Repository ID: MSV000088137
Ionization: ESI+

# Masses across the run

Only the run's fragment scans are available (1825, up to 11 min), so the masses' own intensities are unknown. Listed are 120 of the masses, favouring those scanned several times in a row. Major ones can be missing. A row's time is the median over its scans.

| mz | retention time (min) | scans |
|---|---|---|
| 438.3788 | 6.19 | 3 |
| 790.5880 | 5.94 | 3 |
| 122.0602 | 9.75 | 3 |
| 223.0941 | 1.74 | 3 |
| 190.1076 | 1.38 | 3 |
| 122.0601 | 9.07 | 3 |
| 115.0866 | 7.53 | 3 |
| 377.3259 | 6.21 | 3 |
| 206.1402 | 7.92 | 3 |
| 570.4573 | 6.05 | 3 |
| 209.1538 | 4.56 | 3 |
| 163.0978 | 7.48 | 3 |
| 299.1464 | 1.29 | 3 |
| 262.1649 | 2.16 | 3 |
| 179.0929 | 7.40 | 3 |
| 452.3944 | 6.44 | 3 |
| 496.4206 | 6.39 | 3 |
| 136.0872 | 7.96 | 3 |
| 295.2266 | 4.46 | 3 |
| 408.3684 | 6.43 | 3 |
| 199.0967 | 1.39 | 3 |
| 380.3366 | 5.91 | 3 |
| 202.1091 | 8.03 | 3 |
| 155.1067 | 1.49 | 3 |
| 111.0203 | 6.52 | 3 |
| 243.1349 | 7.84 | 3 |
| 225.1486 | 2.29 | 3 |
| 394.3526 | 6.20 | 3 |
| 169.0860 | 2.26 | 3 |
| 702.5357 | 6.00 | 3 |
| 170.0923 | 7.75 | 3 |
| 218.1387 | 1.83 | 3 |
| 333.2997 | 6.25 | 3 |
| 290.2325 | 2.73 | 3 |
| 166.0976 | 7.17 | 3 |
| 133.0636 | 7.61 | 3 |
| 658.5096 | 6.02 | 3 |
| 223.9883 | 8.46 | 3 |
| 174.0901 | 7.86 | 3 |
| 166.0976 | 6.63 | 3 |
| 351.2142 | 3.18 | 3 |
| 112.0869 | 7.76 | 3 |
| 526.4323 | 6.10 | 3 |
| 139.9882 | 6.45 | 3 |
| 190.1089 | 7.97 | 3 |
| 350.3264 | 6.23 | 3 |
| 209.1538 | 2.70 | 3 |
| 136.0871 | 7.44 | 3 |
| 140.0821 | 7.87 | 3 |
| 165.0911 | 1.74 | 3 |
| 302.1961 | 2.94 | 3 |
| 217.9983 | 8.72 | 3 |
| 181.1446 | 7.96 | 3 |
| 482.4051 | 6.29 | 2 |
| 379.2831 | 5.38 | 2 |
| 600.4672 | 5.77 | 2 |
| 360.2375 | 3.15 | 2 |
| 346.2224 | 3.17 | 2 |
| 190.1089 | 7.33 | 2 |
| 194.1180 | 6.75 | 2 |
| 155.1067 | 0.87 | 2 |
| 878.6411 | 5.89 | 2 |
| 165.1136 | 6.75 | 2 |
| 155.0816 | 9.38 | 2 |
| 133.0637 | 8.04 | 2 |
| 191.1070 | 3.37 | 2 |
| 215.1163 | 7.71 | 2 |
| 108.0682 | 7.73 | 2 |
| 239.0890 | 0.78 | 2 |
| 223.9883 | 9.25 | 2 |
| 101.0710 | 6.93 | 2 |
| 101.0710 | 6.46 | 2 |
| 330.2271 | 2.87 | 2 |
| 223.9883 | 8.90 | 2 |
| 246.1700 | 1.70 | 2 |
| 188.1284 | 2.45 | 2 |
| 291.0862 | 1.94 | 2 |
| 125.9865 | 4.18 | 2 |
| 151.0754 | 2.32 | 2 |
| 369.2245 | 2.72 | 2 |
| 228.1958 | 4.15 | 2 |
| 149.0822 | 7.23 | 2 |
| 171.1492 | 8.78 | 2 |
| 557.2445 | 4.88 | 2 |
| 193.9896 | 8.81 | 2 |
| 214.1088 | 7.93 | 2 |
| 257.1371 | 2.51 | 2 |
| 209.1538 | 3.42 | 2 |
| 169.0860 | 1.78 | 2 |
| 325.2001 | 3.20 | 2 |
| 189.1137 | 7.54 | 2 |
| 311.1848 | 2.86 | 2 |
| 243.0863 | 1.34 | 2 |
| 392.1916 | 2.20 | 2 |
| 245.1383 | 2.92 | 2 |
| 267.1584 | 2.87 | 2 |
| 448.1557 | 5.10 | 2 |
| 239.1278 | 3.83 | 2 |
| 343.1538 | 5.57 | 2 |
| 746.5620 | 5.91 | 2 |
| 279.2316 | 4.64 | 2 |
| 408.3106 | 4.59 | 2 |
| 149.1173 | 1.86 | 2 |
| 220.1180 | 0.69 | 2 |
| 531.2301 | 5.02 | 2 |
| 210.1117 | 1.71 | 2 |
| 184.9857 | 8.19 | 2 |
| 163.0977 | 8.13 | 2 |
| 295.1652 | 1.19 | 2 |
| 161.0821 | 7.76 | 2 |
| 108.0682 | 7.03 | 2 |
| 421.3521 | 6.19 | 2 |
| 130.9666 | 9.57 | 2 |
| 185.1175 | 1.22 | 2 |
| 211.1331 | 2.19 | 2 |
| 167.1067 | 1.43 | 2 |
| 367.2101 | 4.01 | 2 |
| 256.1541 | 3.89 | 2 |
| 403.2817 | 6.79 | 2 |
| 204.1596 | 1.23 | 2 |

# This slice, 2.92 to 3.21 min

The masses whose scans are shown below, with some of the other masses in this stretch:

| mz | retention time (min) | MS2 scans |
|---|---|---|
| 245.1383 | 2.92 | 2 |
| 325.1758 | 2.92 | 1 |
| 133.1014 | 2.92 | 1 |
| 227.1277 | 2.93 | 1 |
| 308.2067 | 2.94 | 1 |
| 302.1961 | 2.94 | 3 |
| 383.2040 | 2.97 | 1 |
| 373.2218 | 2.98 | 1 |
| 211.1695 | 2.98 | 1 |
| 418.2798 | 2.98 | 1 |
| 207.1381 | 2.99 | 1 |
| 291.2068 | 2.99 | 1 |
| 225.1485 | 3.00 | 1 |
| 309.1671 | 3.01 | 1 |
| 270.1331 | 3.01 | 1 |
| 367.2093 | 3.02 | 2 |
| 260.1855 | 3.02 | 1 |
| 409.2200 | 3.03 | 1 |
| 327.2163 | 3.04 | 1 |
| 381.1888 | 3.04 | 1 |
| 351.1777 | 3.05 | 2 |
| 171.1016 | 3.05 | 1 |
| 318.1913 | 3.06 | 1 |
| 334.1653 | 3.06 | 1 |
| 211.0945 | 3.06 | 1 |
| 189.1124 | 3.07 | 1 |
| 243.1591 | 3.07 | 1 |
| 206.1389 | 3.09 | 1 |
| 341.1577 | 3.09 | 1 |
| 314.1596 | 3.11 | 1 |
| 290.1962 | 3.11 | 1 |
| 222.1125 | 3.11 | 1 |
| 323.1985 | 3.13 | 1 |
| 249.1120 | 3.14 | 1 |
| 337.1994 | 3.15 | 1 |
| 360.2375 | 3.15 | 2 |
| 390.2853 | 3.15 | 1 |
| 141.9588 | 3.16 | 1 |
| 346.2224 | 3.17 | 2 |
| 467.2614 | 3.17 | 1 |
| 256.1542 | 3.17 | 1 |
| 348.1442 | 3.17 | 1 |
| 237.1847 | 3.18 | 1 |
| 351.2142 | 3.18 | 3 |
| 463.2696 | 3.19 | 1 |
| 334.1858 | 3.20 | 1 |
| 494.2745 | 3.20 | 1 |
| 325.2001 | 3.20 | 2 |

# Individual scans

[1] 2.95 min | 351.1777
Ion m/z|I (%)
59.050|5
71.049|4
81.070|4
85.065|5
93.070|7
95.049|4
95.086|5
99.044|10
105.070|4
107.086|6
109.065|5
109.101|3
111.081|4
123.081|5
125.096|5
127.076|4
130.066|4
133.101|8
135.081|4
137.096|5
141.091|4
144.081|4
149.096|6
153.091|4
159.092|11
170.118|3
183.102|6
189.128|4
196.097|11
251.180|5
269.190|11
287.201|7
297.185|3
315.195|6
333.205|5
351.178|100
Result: Likely formula C17H28O6 ([M+Na]+, ion C17H28NaO6+). A better scan would help confirm this. Estimated probability 0.75.
Fragment ions: m/z 59.050 C3H7O+ | m/z 71.049 C4H7O+ | m/z 81.070 C6H9+ | m/z 85.065 C5H9O+ | m/z 93.070 C7H9+ | m/z 95.049 C6H7O+ | m/z 95.086 C7H11+ | m/z 99.044 C5H7O2+ | m/z 105.070 C8H9+ | m/z 107.086 C8H11+ | m/z 109.065 C7H9O+ | m/z 109.101 C8H13+ | m/z 111.081 C7H11O+ | m/z 123.081 C8H11O+ | m/z 125.096 C8H13O+ | m/z 127.076 C7H11O2+ | m/z 133.101 C10H13+ | m/z 135.081 C9H11O+ | m/z 137.096 C9H13O+ | m/z 141.091 C8H13O2+ | m/z 149.096 C10H13O+ | m/z 153.091 C9H13O2+ (C8H15NaO4 lost) | m/z 183.102 C10H15O3+ (C7H13NaO3 lost) | m/z 189.128 C13H17O+ | m/z 351.178 C17H28NaO6+ precursor

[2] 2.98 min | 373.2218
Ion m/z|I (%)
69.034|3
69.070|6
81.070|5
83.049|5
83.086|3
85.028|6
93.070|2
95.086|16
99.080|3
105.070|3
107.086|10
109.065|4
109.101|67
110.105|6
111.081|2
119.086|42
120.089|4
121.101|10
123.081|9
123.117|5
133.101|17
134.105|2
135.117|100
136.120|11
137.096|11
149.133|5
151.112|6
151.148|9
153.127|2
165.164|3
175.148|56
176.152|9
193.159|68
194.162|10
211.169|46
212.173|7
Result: Likely formula C19H32O7 ([M+H]+, ion C19H33O7+). Estimated probability 0.98. Class: Fatty Acyls.
Chance of each structure for C19H32O7 [M+H]+: CC1=CC(=O)CC(C)(C)C1CCC(C)OC1OC(CO)C(O)C(O)C1O 12% | something else 88%
Fragment ions: m/z 69.070 C5H9+ | m/z 81.070 C6H9+ | m/z 83.049 C5H7O+ | m/z 85.028 C4H5O2+ | m/z 95.086 C7H11+ | m/z 107.086 C8H11+ | m/z 109.101 C8H13+ | m/z 119.086 C9H11+ | m/z 121.101 C9H13+ | m/z 123.081 C8H11O+ | m/z 123.117 C9H15+ | m/z 133.101 C10H13+ | m/z 135.117 C10H15+ | m/z 137.096 C9H13O+ | m/z 149.133 C11H17+ | m/z 151.112 C10H15O+ | m/z 151.148 C11H19+ | m/z 175.148 C13H19+ (C6H14O7 lost) | m/z 193.159 C13H21O+ (C6H12O6 lost) | m/z 211.169 C13H23O2+ (C6H10O5 lost)

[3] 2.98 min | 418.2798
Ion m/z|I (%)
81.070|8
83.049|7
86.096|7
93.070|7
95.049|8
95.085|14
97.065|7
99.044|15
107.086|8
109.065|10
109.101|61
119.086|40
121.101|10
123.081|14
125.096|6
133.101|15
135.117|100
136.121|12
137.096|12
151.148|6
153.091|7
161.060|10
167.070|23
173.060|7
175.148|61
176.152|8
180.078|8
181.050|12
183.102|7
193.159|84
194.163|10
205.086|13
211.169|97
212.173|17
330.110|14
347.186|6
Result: Likely formula C21H36O7 ([M+NH4]+, ion C21H40NO7+). Estimated probability 0.87.
Fragment ions: m/z 81.070 C6H9+ | m/z 83.049 C5H7O+ | m/z 93.070 C7H9+ | m/z 95.049 C6H7O+ | m/z 95.085 C7H11+ | m/z 97.065 C6H9O+ | m/z 99.044 C5H7O2+ | m/z 107.086 C8H11+ | m/z 109.065 C7H9O+ | m/z 109.101 C8H13+ | m/z 119.086 C9H11+ | m/z 121.101 C9H13+ | m/z 123.081 C8H11O+ | m/z 125.096 C8H13O+ | m/z 133.101 C10H13+ | m/z 135.117 C10H15+ | m/z 137.096 C9H13O+ | m/z 151.148 C11H19+ | m/z 153.091 C9H13O2+ | m/z 161.060 C10H9O2+ | m/z 167.070 C9H11O3+ | m/z 173.060 C11H9O2+ | m/z 175.148 C13H19+ | m/z 181.050 C9H9O4+ | m/z 183.102 C10H15O3+ | m/z 193.159 C13H21O+ | m/z 205.086 C12H13O3+ | m/z 211.169 C13H23O2+

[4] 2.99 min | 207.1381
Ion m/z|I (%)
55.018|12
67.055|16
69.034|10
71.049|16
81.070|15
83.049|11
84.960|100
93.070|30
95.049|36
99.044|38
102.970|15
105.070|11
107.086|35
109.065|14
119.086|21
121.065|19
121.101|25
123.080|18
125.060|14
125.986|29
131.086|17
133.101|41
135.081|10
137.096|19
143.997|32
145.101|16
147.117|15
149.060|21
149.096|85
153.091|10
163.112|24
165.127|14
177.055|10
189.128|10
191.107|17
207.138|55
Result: Ion formula C13H19O2+; adduct and structure open. Estimated probability 1.00.
Fragment ions: m/z 55.018 C3H3O+ (C10H16O lost) | m/z 67.055 C5H7+ (C8H12O2 lost) | m/z 69.034 C4H5O+ (C9H14O lost) | m/z 71.049 C4H7O+ (C9H12O lost) | m/z 81.070 C6H9+ (C7H10O2 lost) | m/z 83.049 C5H7O+ (C8H12O lost) | m/z 93.070 C7H9+ (C6H10O2 lost) | m/z 95.049 C6H7O+ (C7H12O lost) | m/z 99.044 C5H7O2+ (C8H12 lost) | m/z 105.070 C8H9+ (C5H10O2 lost) | m/z 107.086 C8H11+ (C5H8O2 lost) | m/z 109.065 C7H9O+ (C6H10O lost) | m/z 119.086 C9H11+ (C4H8O2 lost) | m/z 121.065 C8H9O+ (C5H10O lost) | m/z 121.101 C9H13+ (C4H6O2 lost) | m/z 123.080 C8H11O+ (C5H8O lost) | m/z 125.060 C7H9O2+ (C6H10 lost) | m/z 131.086 C10H11+ (C3H8O2 lost) | m/z 133.101 C10H13+ (C3H6O2 lost) | m/z 135.081 C9H11O+ (C4H8O lost) | m/z 137.096 C9H13O+ (C4H6O lost) | m/z 145.101 C11H13+ (C2H6O2 lost) | m/z 147.117 C11H15+ (C2H4O2 lost) | m/z 149.060 C9H9O2+ (C4H10 lost) | m/z 149.096 C10H13O+ (C3H6O lost) | m/z 153.091 C9H13O2+ (C4H6 lost) | m/z 163.112 C11H15O+ (C2H4O lost) | m/z 165.127 C11H17O+ (C2H2O lost) | m/z 189.128 C13H17O+ (H2O lost) | m/z 191.107 C12H15O2+ (CH4 lost) | m/z 207.138 C13H19O2+ precursor

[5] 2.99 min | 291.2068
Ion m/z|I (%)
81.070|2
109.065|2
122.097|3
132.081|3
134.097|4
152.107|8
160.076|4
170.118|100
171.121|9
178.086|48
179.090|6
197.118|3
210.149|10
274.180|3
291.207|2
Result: Tentative composition C17H27N2O2+. Estimated probability 0.81.
Fragment ions: m/z 152.107 C9H14NO+ (C8H13NO lost) | m/z 170.118 C9H16NO2+ (C8H11N lost) | m/z 178.086 C10H12NO2+ (C7H15N lost) | m/z 210.149 C12H20NO2+ (C5H7N lost) | m/z 291.207 C17H27N2O2+ precursor

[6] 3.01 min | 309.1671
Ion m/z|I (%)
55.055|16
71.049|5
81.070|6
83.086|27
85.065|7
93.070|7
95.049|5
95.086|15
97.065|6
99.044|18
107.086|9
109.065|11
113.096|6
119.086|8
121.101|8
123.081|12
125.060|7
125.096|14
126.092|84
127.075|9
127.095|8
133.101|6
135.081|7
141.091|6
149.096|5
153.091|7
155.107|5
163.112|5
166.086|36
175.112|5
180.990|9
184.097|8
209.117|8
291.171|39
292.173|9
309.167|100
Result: Tentative composition C15H26NaO5+. Possibly formed in the source.

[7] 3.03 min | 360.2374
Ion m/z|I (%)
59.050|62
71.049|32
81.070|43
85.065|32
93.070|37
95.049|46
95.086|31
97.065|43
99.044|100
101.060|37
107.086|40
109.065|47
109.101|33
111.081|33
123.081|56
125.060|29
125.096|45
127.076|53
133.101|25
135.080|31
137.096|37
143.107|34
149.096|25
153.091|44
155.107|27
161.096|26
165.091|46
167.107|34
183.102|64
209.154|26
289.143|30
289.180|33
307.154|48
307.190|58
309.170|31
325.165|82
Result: Likely formula C18H30O6 ([M+NH4]+, ion C18H34NO6+). Estimated probability 0.79.
Fragment ions: m/z 59.050 C3H7O+ | m/z 71.049 C4H7O+ | m/z 81.070 C6H9+ | m/z 85.065 C5H9O+ | m/z 93.070 C7H9+ | m/z 95.049 C6H7O+ | m/z 95.086 C7H11+ | m/z 97.065 C6H9O+ | m/z 99.044 C5H7O2+ | m/z 101.060 C5H9O2+ | m/z 107.086 C8H11+ | m/z 109.065 C7H9O+ | m/z 109.101 C8H13+ | m/z 111.081 C7H11O+ | m/z 123.081 C8H11O+ | m/z 125.060 C7H9O2+ | m/z 125.096 C8H13O+ | m/z 127.076 C7H11O2+ | m/z 133.101 C10H13+ | m/z 135.080 C9H11O+ | m/z 137.096 C9H13O+ | m/z 143.107 C8H15O2+ | m/z 149.096 C10H13O+ | m/z 153.091 C9H13O2+ | m/z 155.107 C9H15O2+ | m/z 161.096 C11H13O+ | m/z 165.091 C10H13O2+ | m/z 167.107 C10H15O2+ (C8H19NO4 lost) | m/z 183.102 C10H15O3+ (C8H19NO3 lost) | m/z 209.154 C13H21O2+ (C5H13NO4 lost) | m/z 289.180 C18H25O3+ | m/z 307.190 C18H27O4+ (2 H2O + NH3 lost)

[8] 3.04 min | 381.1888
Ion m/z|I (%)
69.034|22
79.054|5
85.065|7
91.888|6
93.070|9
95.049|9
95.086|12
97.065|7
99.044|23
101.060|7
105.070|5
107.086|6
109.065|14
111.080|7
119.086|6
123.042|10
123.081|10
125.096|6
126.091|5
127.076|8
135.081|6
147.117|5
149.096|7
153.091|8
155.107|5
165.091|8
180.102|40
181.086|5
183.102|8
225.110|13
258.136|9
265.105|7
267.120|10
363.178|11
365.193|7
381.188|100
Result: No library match. No confident formula. Losses from the precursor: H2O to 363.178. Small ions: 165.091 C10H13O2+, 155.107 C9H15O2+, 149.096 C10H13O+, 147.117 C11H15+, 135.081 C9H11O+, 127.076 C7H11O2+, 126.091 C7H12NO+, 125.096 C8H13O+, 123.081 C8H11O+, 119.086 C9H11+, 111.080 C7H11O+, 109.065 C7H9O+, 107.086 C8H11+, 105.070 C8H9+, 101.060 C5H9O2+, 99.044 C5H7O2+, 97.065 C6H9O+, 95.086 C7H11+, 95.049 C6H7O+, 93.070 C7H9+, 85.065 C5H9O+, 79.054 C6H7+, 69.034 C4H5O+.

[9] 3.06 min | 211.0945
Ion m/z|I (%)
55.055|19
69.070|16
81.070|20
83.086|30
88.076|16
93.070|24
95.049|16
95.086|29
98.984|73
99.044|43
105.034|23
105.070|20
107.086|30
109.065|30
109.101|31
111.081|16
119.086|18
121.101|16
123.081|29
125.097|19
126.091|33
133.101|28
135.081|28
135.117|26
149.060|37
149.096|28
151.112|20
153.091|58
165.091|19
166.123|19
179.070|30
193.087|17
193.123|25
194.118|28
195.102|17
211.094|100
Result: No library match. No confident formula. Small ions: 149.096 C10H13O+, 125.097 C8H13O+, 111.081 C7H11O+, 109.101 C8H13+, 99.044 C5H7O2+, 95.086 C7H11+, 88.076 C4H10NO+, 83.086 C6H11+, 81.070 C6H9+, 69.070 C5H9+, 55.055 C4H7+.

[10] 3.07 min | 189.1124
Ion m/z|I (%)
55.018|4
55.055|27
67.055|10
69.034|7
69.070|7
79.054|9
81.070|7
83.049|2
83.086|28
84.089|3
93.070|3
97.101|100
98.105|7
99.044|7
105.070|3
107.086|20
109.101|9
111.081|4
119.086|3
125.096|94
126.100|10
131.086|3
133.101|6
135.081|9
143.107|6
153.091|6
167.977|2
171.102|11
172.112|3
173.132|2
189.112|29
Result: Level 2: Azelaic acid | C9H16O4 | [M+H]+ | O=C(O)CCCCCCCC(=O)O. (Fatty Acyls).
Fragment ions: m/z 55.018 C3H3O+ (C6H14O3 lost) | m/z 55.055 C4H7+ (C5H10O4 lost) | m/z 67.055 C5H7+ (C4H10O4 lost) | m/z 69.034 C4H5O+ (C5H12O3 lost) | m/z 69.070 C5H9+ (C4H8O4 lost) | m/z 79.054 C6H7+ | m/z 81.070 C6H9+ (C3H8O4 lost) | m/z 83.049 C5H7O+ (C4H10O3 lost) | m/z 83.086 C6H11+ (C3H6O4 lost) | m/z 93.070 C7H9+ | m/z 97.101 C7H13+ (C2H4O4 lost) | m/z 107.086 C8H11+ | m/z 109.101 C8H13+ (CH4O4 lost) | m/z 111.081 C7H11O+ (C2H6O3 lost) | m/z 125.096 C8H13O+ (CH2O2 + H2O lost) | m/z 135.081 C9H11O+ (3 H2O lost) | m/z 143.107 C8H15O2+ (CH2O2 lost) | m/z 153.091 C9H13O2+ (2 H2O lost) | m/z 171.102 C9H15O3+ (H2O lost) | m/z 189.112 C9H17O4+ precursor

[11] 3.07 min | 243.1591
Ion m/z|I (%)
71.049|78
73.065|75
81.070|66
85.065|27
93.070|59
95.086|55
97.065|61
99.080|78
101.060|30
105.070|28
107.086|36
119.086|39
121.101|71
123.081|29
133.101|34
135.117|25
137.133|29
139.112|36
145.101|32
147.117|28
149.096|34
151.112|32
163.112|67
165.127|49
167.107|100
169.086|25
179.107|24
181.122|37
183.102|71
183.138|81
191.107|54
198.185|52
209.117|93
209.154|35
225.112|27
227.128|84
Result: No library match. No confident formula. Losses from the precursor: C2H4O2 to 183.138. Small ions: 169.086 C9H13O3+, 165.127 C11H17O+, 151.112 C10H15O+, 139.112 C9H15O+, 137.133 C10H17+, 135.117 C10H15+, 123.081 C8H11O+, 121.101 C9H13+, 107.086 C8H11+, 101.060 C5H9O2+, 99.080 C6H11O+, 97.065 C6H9O+, 95.086 C7H11+, 93.070 C7H9+, 85.065 C5H9O+, 81.070 C6H9+, 73.065 C4H9O+, 71.049 C4H7O+.

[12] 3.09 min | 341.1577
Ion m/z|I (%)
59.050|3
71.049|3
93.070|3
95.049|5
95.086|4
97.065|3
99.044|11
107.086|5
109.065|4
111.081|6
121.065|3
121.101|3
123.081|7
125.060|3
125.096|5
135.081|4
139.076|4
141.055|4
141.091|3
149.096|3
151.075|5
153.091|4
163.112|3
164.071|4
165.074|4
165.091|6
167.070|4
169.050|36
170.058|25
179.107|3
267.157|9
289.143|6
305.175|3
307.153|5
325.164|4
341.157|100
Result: Tentative composition C15H26NaO7+. The call may need more than this one scan. Estimated probability 0.60.
Fragment ions: m/z 59.050 C3H7O+ | m/z 71.049 C4H7O+ | m/z 93.070 C7H9+ | m/z 95.049 C6H7O+ | m/z 95.086 C7H11+ | m/z 97.065 C6H9O+ | m/z 99.044 C5H7O2+ | m/z 107.086 C8H11+ | m/z 109.065 C7H9O+ | m/z 111.081 C7H11O+ | m/z 121.065 C8H9O+ | m/z 121.101 C9H13+ | m/z 123.081 C8H11O+ | m/z 125.060 C7H9O2+ | m/z 125.096 C8H13O+ | m/z 135.081 C9H11O+ | m/z 139.076 C8H11O2+ | m/z 141.055 C7H9O3+ | m/z 141.091 C8H13O2+ | m/z 149.096 C10H13O+ | m/z 151.075 C9H11O2+ | m/z 153.091 C9H13O2+ (C6H13NaO5 lost) | m/z 163.112 C11H15O+ | m/z 165.091 C10H13O2+ | m/z 167.070 C9H11O3+ | m/z 169.050 C8H9O4+ | m/z 170.058 C8H10O4+• | m/z 179.107 C11H15O2+ | m/z 267.157 C13H24NaO4+ (C2H2O3 lost) | m/z 341.157 C15H26NaO7+ precursor

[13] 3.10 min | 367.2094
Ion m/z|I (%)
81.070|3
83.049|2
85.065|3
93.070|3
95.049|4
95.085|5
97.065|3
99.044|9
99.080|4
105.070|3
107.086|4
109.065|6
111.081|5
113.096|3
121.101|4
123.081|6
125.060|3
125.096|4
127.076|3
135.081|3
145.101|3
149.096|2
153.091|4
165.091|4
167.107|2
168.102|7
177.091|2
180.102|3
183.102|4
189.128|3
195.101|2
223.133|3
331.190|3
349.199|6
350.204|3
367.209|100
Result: Tentative composition C18H32NaO6+. Estimated probability 0.77.
Fragment ions: m/z 81.070 C6H9+ | m/z 83.049 C5H7O+ | m/z 85.065 C5H9O+ | m/z 93.070 C7H9+ | m/z 95.049 C6H7O+ | m/z 95.085 C7H11+ | m/z 97.065 C6H9O+ | m/z 99.044 C5H7O2+ | m/z 99.080 C6H11O+ | m/z 105.070 C8H9+ | m/z 107.086 C8H11+ | m/z 109.065 C7H9O+ | m/z 111.081 C7H11O+ | m/z 113.096 C7H13O+ | m/z 121.101 C9H13+ | m/z 123.081 C8H11O+ | m/z 125.060 C7H9O2+ | m/z 125.096 C8H13O+ | m/z 127.076 C7H11O2+ | m/z 135.081 C9H11O+ | m/z 145.101 C11H13+ | m/z 149.096 C10H13O+ | m/z 153.091 C9H13O2+ | m/z 165.091 C10H13O2+ | m/z 167.107 C10H15O2+ | m/z 177.091 C11H13O2+ | m/z 183.102 C10H15O3+ (C8H17NaO3 lost) | m/z 189.128 C13H17O+ | m/z 195.101 C11H15O3+ | m/z 223.133 C13H19O3+ | m/z 349.199 C18H30NaO5+ (H2O lost) | m/z 367.209 C18H32NaO6+ precursor

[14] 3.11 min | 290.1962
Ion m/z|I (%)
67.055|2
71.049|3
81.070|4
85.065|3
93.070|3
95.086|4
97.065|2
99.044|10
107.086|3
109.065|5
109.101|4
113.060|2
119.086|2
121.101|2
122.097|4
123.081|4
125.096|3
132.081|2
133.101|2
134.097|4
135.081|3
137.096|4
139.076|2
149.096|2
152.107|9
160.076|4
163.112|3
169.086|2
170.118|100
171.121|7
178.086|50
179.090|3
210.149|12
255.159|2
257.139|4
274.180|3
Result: Tentative composition C14H28NO5+. Estimated probability 0.85.
Fragment ions: m/z 81.070 C6H9+ | m/z 99.044 C5H7O2+ (C9H21NO3 lost) | m/z 109.065 C7H9O+ | m/z 123.081 C8H11O+ | m/z 137.096 C9H13O+ | m/z 152.107 C9H14NO+ | m/z 170.118 C9H16NO2+ (C5H12O3 lost) | m/z 210.149 C12H20NO2+

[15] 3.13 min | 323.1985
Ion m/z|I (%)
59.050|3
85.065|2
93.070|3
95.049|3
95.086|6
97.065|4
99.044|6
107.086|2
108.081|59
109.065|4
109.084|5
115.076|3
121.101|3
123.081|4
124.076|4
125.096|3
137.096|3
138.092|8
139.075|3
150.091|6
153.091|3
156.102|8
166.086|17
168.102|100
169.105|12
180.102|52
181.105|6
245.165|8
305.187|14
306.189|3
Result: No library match. No confident formula. Small ions: 166.086 C9H12NO2+, 156.102 C8H14NO2+, 150.091 C9H12NO+, 138.092 C8H12NO+, 108.081 C7H10N+, 99.044 C5H7O2+, 95.086 C7H11+.

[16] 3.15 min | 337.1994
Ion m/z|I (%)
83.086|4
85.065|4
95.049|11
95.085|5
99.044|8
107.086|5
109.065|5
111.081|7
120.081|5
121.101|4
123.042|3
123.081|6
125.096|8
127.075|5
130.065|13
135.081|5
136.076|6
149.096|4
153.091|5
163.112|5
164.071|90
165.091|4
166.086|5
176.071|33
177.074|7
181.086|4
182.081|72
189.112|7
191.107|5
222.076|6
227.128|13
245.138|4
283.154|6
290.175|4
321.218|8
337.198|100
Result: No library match. No confident formula. Small ions: 163.112 C11H15O+, 153.091 C9H13O2+, 136.076 C8H10NO+, 135.081 C9H11O+, 130.065 C9H8N+, 127.075 C7H11O2+, 125.096 C8H13O+, 123.081 C8H11O+, 120.081 C8H10N+, 111.081 C7H11O+, 109.065 C7H9O+, 107.086 C8H11+, 99.044 C5H7O2+, 95.085 C7H11+, 95.049 C6H7O+.

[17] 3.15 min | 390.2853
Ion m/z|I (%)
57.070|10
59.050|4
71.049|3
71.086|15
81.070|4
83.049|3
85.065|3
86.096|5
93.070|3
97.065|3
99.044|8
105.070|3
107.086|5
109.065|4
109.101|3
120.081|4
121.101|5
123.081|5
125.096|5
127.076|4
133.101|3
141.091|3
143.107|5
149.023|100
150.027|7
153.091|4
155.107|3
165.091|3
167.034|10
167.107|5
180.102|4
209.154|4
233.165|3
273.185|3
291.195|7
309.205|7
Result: Ion formula C20H40NO6+; adduct and structure open. Estimated probability 0.93.
Fragment ions: m/z 57.070 C4H9+ | m/z 71.086 C5H11+ | m/z 99.044 C5H7O2+ | m/z 107.086 C8H11+ | m/z 109.065 C7H9O+ | m/z 121.101 C9H13+ | m/z 123.081 C8H11O+ | m/z 125.096 C8H13O+ | m/z 127.076 C7H11O2+ | m/z 143.107 C8H15O2+ | m/z 149.023 C8H5O3+ | m/z 153.091 C9H13O2+ | m/z 167.034 C8H7O4+ | m/z 167.107 C10H15O2+ | m/z 291.195 C18H27O3+ | m/z 309.205 C18H29O4+

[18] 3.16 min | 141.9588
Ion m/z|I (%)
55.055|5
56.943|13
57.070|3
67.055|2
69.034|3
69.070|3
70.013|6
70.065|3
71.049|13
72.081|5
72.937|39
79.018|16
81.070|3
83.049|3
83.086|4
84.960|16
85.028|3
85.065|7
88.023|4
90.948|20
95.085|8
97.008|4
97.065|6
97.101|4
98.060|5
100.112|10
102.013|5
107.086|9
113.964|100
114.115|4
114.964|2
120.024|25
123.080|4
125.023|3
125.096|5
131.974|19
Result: Reads as inorganic or metal-containing ion. Estimated probability 0.80.

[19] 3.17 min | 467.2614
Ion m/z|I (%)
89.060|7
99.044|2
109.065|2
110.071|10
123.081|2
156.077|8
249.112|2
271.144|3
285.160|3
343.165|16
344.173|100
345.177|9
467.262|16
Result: Tentative composition C23H40NaO8+. The call may need more than this one scan. Much of the strong signal is not assigned to this ion.

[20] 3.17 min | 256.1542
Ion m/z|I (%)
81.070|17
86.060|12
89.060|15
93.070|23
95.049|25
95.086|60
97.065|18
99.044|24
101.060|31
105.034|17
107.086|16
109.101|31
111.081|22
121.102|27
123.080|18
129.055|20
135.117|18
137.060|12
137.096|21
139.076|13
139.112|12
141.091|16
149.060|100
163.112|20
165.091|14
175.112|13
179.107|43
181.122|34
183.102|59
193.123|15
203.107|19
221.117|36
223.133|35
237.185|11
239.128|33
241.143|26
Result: Likely formula C13H18O4 ([M+NH4]+, ion C13H22NO4+). Estimated probability 0.97. Class: Benzene and substituted derivatives.
Chance of each structure for C13H18O4 [M+NH4]+: 2-(2-ethoxyethoxy)ethyl benzoate, CCOCCOCCOC(=O)c1ccccc1 22% | something else 78%
Fragment ions: m/z 81.070 C6H9+ (C7H13NO4 lost) | m/z 89.060 C4H9O2+ (C9H13NO2 lost) | m/z 93.070 C7H9+ (C6H13NO4 lost) | m/z 95.049 C6H7O+ (C7H15NO3 lost) | m/z 95.086 C7H11+ (C6H11NO4 lost) | m/z 97.065 C6H9O+ (C7H13NO3 lost) | m/z 99.044 C5H7O2+ (C8H15NO2 lost) | m/z 101.060 C5H9O2+ (C8H13NO2 lost) | m/z 105.034 C7H5O+ | m/z 107.086 C8H11+ (C5H11NO4 lost) | m/z 109.101 C8H13+ (C5H9NO4 lost) | m/z 111.081 C7H11O+ (C6H11NO3 lost) | m/z 121.102 C9H13+ (C4H9NO4 lost) | m/z 123.080 C8H11O+ (C5H11NO3 lost) | m/z 129.055 C6H9O3+ (C7H13NO lost) | m/z 135.117 C10H15+ (C3H7NO4 lost) | m/z 137.060 C8H9O2+ (C5H13NO2 lost) | m/z 137.096 C9H13O+ (C4H9NO3 lost) | m/z 139.076 C8H11O2+ (C5H11NO2 lost) | m/z 139.112 C9H15O+ (C4H7NO3 lost) | m/z 141.091 C8H13O2+ (C5H9NO2 lost) | m/z 163.112 C11H15O+ (C2H7NO3 lost) | m/z 165.091 C10H13O2+ (C3H9NO2 lost) | m/z 175.112 C12H15O+ | m/z 179.107 C11H15O2+ (C2H7NO2 lost) | m/z 181.122 C11H17O2+ (C2H5NO2 lost) | m/z 183.102 C10H15O3+ (C3H7NO lost) | m/z 193.123 C12H17O2+ (CH5NO2 lost) | m/z 203.107 C13H15O2+ (2 H2O + NH3 lost) | m/z 221.117 C13H17O3+ (H2O + NH3 lost) | m/z 239.128 C13H19O4+ (NH3 lost)

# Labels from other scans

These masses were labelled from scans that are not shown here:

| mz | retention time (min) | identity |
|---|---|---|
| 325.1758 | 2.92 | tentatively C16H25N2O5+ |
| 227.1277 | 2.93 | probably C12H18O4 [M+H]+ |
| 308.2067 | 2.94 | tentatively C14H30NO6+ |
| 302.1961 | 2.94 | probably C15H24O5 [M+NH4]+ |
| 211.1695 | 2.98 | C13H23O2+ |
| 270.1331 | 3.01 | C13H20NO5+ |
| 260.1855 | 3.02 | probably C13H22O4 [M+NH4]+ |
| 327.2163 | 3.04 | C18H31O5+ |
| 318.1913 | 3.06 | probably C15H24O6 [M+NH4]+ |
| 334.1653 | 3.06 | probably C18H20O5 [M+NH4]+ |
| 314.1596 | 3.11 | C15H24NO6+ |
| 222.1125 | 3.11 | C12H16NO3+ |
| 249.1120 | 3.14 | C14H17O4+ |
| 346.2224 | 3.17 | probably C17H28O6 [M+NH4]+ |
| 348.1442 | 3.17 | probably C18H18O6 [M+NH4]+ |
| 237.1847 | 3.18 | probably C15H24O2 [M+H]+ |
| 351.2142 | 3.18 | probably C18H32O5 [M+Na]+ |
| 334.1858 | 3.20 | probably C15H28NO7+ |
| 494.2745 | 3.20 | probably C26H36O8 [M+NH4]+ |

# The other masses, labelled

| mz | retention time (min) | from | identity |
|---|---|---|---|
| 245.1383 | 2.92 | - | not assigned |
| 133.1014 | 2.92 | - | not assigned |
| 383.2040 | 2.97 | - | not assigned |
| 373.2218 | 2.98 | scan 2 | probably C19H32O7 [M+H]+ |
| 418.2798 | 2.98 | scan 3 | probably C21H36O7 [M+NH4]+ |
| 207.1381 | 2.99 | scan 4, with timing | probably [M+H-2H2O]+ of the molecule that gives 260.1855 (C13H22O4) |
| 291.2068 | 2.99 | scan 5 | tentatively C17H27N2O2+ |
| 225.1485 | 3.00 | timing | probably [M+H-H2O]+ of the molecule that gives 260.1855 (C13H22O4) |
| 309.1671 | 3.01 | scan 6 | tentatively C15H26NaO5+ |
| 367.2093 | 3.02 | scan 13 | tentatively C18H32NaO6+ |
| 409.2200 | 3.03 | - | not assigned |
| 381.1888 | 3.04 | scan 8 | not assigned |
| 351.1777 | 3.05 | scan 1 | probably C17H28O6 [M+Na]+ |
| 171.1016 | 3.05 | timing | probably [M+H-H2O]+ of the molecule that gives 189.1124 (putatively Azelaic acid) |
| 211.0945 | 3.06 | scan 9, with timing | probably [M+Na]+ of the molecule that gives 189.1124 (putatively Azelaic acid) |
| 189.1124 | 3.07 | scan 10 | putatively Azelaic acid, C9H16O4 [M+H]+ |
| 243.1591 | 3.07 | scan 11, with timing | probably [M+H]+ of the molecule that gives 260.1855 (C13H22O4) |
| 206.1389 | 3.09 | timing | probably [M+NH4]+ of the molecule that gives 189.1124 (putatively Azelaic acid) |
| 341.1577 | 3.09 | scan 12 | tentatively C15H26NaO7+ |
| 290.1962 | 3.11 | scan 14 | tentatively C14H28NO5+ |
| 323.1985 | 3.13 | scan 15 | not assigned |
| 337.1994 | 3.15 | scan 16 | not assigned |
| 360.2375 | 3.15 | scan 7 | probably C18H30O6 [M+NH4]+ |
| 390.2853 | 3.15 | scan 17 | C20H40NO6+ |
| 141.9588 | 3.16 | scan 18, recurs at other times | probably an inorganic or metal-containing ion (perhaps background, or a peak's tail) |
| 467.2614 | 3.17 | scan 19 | tentatively C23H40NaO8+ (the spectrum may be mixed) |
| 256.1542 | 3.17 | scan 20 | probably C13H18O4 [M+NH4]+ |
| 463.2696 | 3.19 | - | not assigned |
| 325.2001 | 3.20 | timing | probably [M+H-H2O]+ of the molecule that gives 360.2375 (C18H30O6) |

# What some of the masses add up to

- At 3.02 min, 4 masses probably come from one molecule, C13H22O4: 260.1855 [M+NH4]+, 243.1591 [M+H]+, 225.1485 [M+H-H2O]+ and 207.1381 [M+H-2H2O]+.
- At 3.07 min, 4 masses probably come from one molecule, putatively Azelaic acid (C9H16O4): 189.1124 [M+H]+, 211.0945 [M+Na]+, 206.1389 [M+NH4]+ and 171.1016 [M+H-H2O]+.
- At 3.15 min, 2 masses probably come from one molecule, C18H30O6: 360.2375 [M+NH4]+ and 325.2001 [M+H-H2O]+.